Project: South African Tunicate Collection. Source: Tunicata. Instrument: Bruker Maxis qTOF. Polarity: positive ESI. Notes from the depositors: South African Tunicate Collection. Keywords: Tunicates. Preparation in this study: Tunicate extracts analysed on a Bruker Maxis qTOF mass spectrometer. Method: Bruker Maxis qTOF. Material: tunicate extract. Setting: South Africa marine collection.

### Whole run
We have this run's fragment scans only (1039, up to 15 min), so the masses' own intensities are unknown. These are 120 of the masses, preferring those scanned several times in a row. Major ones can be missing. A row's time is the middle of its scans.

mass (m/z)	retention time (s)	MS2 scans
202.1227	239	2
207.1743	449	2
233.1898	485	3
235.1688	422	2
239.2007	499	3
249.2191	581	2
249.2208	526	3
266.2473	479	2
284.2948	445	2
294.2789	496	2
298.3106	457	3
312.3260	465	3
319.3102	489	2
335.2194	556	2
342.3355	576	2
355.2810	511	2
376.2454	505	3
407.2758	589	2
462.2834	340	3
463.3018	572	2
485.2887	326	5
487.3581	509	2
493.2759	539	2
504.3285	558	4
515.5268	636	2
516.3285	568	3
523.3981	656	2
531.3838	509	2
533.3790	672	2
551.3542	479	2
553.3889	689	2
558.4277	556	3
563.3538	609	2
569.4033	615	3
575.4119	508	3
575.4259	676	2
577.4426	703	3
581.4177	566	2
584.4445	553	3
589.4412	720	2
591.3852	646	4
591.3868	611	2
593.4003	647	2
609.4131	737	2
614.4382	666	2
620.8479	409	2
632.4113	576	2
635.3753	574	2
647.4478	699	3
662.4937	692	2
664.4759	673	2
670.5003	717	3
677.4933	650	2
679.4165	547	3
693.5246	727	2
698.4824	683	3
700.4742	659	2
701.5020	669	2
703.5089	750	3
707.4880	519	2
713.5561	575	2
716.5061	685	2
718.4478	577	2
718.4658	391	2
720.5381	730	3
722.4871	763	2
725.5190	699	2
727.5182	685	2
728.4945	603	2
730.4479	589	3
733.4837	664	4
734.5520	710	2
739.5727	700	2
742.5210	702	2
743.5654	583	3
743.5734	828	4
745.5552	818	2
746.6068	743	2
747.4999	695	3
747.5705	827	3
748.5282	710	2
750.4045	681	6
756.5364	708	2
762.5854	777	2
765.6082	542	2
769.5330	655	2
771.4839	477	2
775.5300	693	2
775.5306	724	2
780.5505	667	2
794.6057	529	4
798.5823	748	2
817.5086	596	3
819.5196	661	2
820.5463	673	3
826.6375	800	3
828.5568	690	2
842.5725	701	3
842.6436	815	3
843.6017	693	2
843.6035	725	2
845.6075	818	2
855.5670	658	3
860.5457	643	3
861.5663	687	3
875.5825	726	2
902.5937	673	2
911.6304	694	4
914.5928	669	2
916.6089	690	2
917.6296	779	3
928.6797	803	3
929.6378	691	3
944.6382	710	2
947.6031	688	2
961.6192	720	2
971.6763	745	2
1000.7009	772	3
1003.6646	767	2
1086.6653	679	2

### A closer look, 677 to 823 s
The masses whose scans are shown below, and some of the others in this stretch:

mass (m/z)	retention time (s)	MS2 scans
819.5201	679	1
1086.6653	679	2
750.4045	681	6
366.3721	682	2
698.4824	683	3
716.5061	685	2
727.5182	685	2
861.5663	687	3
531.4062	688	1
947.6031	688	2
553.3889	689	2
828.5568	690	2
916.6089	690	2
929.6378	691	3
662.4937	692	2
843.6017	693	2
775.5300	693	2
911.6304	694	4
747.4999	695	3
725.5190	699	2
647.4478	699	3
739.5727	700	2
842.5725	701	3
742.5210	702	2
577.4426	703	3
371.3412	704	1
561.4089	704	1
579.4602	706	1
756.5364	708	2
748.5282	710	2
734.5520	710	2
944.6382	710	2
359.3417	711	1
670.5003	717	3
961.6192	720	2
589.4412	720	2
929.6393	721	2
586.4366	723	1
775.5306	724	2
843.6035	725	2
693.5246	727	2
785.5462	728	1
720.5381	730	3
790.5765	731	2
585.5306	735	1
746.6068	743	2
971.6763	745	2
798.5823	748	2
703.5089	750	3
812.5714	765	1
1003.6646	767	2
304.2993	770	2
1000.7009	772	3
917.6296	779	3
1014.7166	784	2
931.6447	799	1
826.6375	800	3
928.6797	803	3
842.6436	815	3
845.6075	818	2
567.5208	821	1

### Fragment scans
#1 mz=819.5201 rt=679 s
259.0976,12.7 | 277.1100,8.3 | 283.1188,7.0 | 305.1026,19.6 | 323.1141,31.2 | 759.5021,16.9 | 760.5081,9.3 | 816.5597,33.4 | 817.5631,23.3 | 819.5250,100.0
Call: C44H76NaO12+; most likely C44H76O12 as [M+Na]+. No structure assigned.
Peak assignments: 819.5250 = C44H76NaO12+ (precursor); 759.5021 = C42H72NaO10+ loss of C2H4O2; 323.1141 = C16H19O7+; 283.1188 = C14H19O6+; 259.0976 = C15H15O4+

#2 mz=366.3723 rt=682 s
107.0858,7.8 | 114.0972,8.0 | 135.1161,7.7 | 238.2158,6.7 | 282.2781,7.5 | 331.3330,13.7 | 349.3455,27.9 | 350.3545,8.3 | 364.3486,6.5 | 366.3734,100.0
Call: A weak lead: FA 24:1 amide, C24H47NO, [M+H]+.
Peak assignments: 366.3734 = C24H48NO+ (precursor); 349.3455 = C24H45O+ loss of NH3; 282.2781 = C18H36NO+ loss of C6H12; 238.2158 = C15H28NO+ loss of C9H20; 135.1161 = C10H15+; 107.0858 = C8H11+

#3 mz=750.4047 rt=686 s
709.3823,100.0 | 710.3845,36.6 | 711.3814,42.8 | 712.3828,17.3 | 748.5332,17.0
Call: Tentative formulas, best first: C39H60NO13+ 0.11.

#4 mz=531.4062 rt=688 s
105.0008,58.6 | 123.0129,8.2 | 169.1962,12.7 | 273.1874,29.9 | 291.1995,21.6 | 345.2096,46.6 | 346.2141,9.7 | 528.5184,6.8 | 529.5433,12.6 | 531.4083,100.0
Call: [M+H]+ of C30H58O5S; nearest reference CCCCCCCCCCCCOC(=O)CCSCCC(=O)OCCCCCCC(O)CCCCC, or a close isomer. The spectrum does not place double bonds or branches.
Peak assignments: 531.4083 = C30H59O5S+ (precursor); 345.2096 = C18H33O4S+ loss of C12H26O; 291.1995 = C15H31O3S+; 169.1962 = C12H25+; 105.0008 = C3H5O2S+

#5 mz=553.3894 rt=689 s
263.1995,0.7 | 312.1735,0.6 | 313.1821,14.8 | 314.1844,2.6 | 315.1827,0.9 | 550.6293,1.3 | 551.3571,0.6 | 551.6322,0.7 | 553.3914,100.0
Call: Comes out with scan 4, and together they fit one molecule, C30H58O5S, as [M+H]+ there and [M+Na]+ here. That would make the ion C30H58NaO5S+.
Possible structures for C30H58O5S [M+Na]+ (probability): Didodecyl 3,3'-sulphinylbispropionate, CCCCCCCCCCCCOC(=O)CC[S+]([O-])CCC(=O)OCCCCCCCCCCCC 37%; other 63%

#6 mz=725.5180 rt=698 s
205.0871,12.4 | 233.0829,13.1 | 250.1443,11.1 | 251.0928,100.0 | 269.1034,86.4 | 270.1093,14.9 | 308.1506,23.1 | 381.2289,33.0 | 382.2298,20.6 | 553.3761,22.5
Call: Tentative composition C41H74O8P+. Another ion of the same compound would help confirm this.

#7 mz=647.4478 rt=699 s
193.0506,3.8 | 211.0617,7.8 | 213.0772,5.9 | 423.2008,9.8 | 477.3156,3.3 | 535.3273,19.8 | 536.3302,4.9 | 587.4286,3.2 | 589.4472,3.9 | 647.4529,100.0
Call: Tentative formulas, best first: C36H64NaO8+ 0.14. Mass differences fit C2H4O2 to 587.4286.

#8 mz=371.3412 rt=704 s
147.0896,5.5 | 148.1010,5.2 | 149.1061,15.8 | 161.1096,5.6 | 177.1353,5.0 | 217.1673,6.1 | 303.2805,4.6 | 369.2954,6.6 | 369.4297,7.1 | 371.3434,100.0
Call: Tentative composition C25H43N2+.

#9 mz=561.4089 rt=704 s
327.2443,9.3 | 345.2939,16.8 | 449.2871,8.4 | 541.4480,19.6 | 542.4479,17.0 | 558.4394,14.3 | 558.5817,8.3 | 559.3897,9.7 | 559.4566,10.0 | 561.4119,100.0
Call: No confident match or formula.

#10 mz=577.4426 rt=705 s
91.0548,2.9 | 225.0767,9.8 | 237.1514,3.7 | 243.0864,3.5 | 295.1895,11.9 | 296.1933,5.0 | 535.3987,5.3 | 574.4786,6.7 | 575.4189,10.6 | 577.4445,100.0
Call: Mass differences fit C3H6 to 535.3987. Fragments with one fitting formula: 91.0548 C7H7+.

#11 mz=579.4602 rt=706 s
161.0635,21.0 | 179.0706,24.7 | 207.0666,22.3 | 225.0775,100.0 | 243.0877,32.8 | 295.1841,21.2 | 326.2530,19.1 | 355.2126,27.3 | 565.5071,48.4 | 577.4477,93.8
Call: Tentative composition C35H63O6+.

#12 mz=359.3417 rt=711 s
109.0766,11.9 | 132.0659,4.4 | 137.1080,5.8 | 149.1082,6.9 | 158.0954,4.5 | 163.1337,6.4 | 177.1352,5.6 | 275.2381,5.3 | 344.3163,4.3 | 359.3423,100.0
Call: Fragments with one fitting formula: 137.1080 C8H13N2+, 132.0659 C5H10NO3+, 109.0766 C6H9N2+.

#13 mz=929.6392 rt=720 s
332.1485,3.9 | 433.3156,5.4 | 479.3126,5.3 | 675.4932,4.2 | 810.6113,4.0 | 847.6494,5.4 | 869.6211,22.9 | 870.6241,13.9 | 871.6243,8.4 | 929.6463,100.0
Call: Mass differences fit C2H4O2 to 869.6211.

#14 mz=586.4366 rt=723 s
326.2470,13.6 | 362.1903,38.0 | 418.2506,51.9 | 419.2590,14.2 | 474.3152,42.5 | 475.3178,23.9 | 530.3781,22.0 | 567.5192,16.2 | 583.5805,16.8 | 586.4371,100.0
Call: Mass differences fit C4H8 to 530.3781.

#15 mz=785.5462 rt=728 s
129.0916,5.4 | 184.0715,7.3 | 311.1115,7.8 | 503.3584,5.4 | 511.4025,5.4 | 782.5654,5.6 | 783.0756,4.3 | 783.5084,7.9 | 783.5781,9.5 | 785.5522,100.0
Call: Tentative composition C42H78N2O9P+.

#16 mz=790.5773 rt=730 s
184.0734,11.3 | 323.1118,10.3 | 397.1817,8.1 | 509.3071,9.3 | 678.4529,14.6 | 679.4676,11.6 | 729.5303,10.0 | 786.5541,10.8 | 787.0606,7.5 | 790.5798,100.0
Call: [M+H]+ of PC O-38:7, C46H80NO7P (rule-based lipid annotation).
Peak assignments: 790.5798 = C46H81NO7P+ (precursor); 679.4676 = C39H68O7P+ loss of C7H13N; 678.4529 = C38H65NO7P+ loss of C8H16; 509.3071 = C28H46O6P+; 184.0734 = C5H15NO4P+

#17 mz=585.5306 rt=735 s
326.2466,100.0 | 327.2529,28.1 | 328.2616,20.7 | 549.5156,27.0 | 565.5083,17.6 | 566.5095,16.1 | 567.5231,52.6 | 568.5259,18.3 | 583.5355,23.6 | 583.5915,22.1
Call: Tentative formulas, best first: C38H69N2O2+ 0.64. Top candidate: [M+H]+ of C38H68N2O2. If C38H69N2O2+: fragments: 567.5231 C38H67N2O+, 549.5156 C38H65N2+, 328.2616 C22H34NO+. Mass differences fit H2O to 567.5231.

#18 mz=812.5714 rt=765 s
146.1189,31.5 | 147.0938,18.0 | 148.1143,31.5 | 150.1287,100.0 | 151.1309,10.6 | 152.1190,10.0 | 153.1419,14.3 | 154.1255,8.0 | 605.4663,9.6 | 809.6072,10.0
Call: Fragments with one fitting formula: 150.1287 C10H16N+, 146.1189 C7H16NO2+.

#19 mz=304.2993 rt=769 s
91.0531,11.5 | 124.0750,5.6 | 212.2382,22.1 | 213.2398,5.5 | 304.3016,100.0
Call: Benzododecinium, CCCCCCCCCCCC[N+](C)(C)Cc1ccccc1 or a close isomer (C21H38N, [M]+).
Peak assignments: 304.3016 = C21H38N+ (precursor); 212.2382 = C14H30N+ loss of C7H8; 91.0531 = C7H7+

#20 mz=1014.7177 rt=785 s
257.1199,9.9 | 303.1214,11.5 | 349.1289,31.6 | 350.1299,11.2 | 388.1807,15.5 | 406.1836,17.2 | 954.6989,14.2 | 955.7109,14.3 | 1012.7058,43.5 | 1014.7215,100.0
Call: Mass differences fit C2H4O2 to 954.6989.

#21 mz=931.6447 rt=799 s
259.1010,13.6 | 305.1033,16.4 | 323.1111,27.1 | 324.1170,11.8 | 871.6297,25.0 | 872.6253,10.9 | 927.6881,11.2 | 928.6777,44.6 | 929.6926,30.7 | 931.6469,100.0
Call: Mass differences fit C2H4O2 to 871.6297.

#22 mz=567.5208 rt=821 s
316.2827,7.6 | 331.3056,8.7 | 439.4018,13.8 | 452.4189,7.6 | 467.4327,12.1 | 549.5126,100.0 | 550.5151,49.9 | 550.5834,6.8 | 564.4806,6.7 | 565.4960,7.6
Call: Tentative formulas, best first: C33H67N4O3+ 0.30. Mass differences fit H2O to 549.5126.

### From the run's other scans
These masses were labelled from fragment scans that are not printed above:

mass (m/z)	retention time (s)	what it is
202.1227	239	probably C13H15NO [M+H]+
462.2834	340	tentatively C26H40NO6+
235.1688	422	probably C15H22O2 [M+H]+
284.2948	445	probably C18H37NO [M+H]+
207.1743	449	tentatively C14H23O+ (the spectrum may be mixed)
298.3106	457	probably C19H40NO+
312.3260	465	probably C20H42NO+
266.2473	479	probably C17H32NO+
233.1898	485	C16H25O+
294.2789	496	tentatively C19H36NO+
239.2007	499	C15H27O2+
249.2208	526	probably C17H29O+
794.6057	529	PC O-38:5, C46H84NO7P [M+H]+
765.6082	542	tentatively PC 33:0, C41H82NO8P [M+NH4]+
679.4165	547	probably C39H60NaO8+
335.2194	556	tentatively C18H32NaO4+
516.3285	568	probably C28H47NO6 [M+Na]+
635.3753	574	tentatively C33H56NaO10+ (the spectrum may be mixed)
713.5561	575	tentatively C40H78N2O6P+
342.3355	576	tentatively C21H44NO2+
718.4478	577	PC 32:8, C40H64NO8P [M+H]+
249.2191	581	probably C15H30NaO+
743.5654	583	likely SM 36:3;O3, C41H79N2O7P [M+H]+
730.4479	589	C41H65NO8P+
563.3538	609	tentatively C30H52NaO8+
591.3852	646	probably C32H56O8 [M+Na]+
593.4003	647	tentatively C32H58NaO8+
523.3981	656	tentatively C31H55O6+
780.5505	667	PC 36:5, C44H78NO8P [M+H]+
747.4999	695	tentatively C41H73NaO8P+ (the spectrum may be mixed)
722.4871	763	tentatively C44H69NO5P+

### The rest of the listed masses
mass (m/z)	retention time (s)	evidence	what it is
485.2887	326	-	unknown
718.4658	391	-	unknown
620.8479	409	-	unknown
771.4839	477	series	probably a PEG-type polymer or detergent, in a series with steps of C2H4O
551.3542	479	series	probably a PEG-type polymer or detergent, in a series with steps of C2H4O
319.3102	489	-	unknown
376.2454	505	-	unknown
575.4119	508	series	probably a PEG-type polymer or detergent, in a series with steps of C2H4O
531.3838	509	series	probably a PEG-type polymer or detergent, in a series with steps of C2H4O
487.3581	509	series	probably a PEG-type polymer or detergent, in a series with steps of C2H4O
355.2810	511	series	probably a PEG-type polymer or detergent, in a series with steps of C2H4O
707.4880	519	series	probably a PEG-type polymer or detergent, in a series with steps of C2H4O
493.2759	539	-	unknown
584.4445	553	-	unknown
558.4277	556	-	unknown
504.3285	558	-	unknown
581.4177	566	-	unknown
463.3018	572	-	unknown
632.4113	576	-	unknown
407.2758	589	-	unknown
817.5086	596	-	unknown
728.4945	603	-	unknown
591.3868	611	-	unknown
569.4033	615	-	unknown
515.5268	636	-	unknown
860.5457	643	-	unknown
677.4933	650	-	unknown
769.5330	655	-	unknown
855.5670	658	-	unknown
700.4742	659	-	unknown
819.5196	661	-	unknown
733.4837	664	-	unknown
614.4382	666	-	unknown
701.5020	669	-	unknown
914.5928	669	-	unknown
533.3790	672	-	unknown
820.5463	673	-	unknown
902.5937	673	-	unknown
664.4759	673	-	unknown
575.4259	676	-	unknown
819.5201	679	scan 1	probably C44H76O12 [M+Na]+
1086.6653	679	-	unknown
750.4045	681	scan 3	unknown
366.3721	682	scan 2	tentatively FA 24:1 amide, C24H47NO [M+H]+, usually a lab contaminant
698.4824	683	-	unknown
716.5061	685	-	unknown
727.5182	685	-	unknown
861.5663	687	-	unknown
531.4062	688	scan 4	tentatively CCCCCCCCCCCCOC(=O)CCSCCC(=O)OCCCCCCC(O)CCCCC or an isomer, C30H58O5S [M+H]+, usually a lab contaminant
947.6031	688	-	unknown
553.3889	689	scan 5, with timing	probably [M+Na]+ of the molecule that gives 531.4062 (tentatively CCCCCCCCCCCCOC(=O)CCSCCC(=O)OCCCCCCC(O)CCCCC or an isomer), usually a lab contaminant
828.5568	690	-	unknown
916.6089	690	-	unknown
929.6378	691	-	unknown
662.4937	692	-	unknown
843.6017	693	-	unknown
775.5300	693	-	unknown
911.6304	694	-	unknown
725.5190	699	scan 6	tentatively C41H74O8P+
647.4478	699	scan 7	unknown
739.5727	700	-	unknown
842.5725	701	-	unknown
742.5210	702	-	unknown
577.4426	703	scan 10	unknown
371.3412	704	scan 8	tentatively C25H43N2+
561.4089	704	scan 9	unknown
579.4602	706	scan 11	tentatively C35H63O6+
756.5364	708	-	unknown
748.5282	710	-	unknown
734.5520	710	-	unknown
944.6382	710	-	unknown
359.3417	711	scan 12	unknown
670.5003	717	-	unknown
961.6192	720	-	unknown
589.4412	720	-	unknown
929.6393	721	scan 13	unknown
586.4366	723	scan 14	unknown
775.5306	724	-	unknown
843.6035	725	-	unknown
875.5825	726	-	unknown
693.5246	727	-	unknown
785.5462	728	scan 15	tentatively C42H78N2O9P+
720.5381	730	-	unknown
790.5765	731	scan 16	PC O-38:7, C46H80NO7P [M+H]+
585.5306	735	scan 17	unknown
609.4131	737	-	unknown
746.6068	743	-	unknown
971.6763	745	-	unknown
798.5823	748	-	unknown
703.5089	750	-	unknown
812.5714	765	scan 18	unknown
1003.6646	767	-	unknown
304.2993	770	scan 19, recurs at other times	Benzododecinium or an isomer, C21H38N [M]+, usually a lab contaminant (perhaps background, or a peak's tail)
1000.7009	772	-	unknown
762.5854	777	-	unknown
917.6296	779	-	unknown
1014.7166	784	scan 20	unknown
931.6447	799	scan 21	unknown
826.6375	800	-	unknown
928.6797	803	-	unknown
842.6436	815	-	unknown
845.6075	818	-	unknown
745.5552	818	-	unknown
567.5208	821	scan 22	unknown
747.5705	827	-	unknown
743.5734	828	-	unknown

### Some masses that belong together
- At 688 s, 2 masses probably come from one molecule, tentatively CCCCCCCCCCCCOC(=O)CCSCCC(=O)OCCCCCCC(O)CCCCC or an isomer (C30H58O5S), usually a lab contaminant: 531.4062 [M+H]+ and 553.3889 [M+Na]+.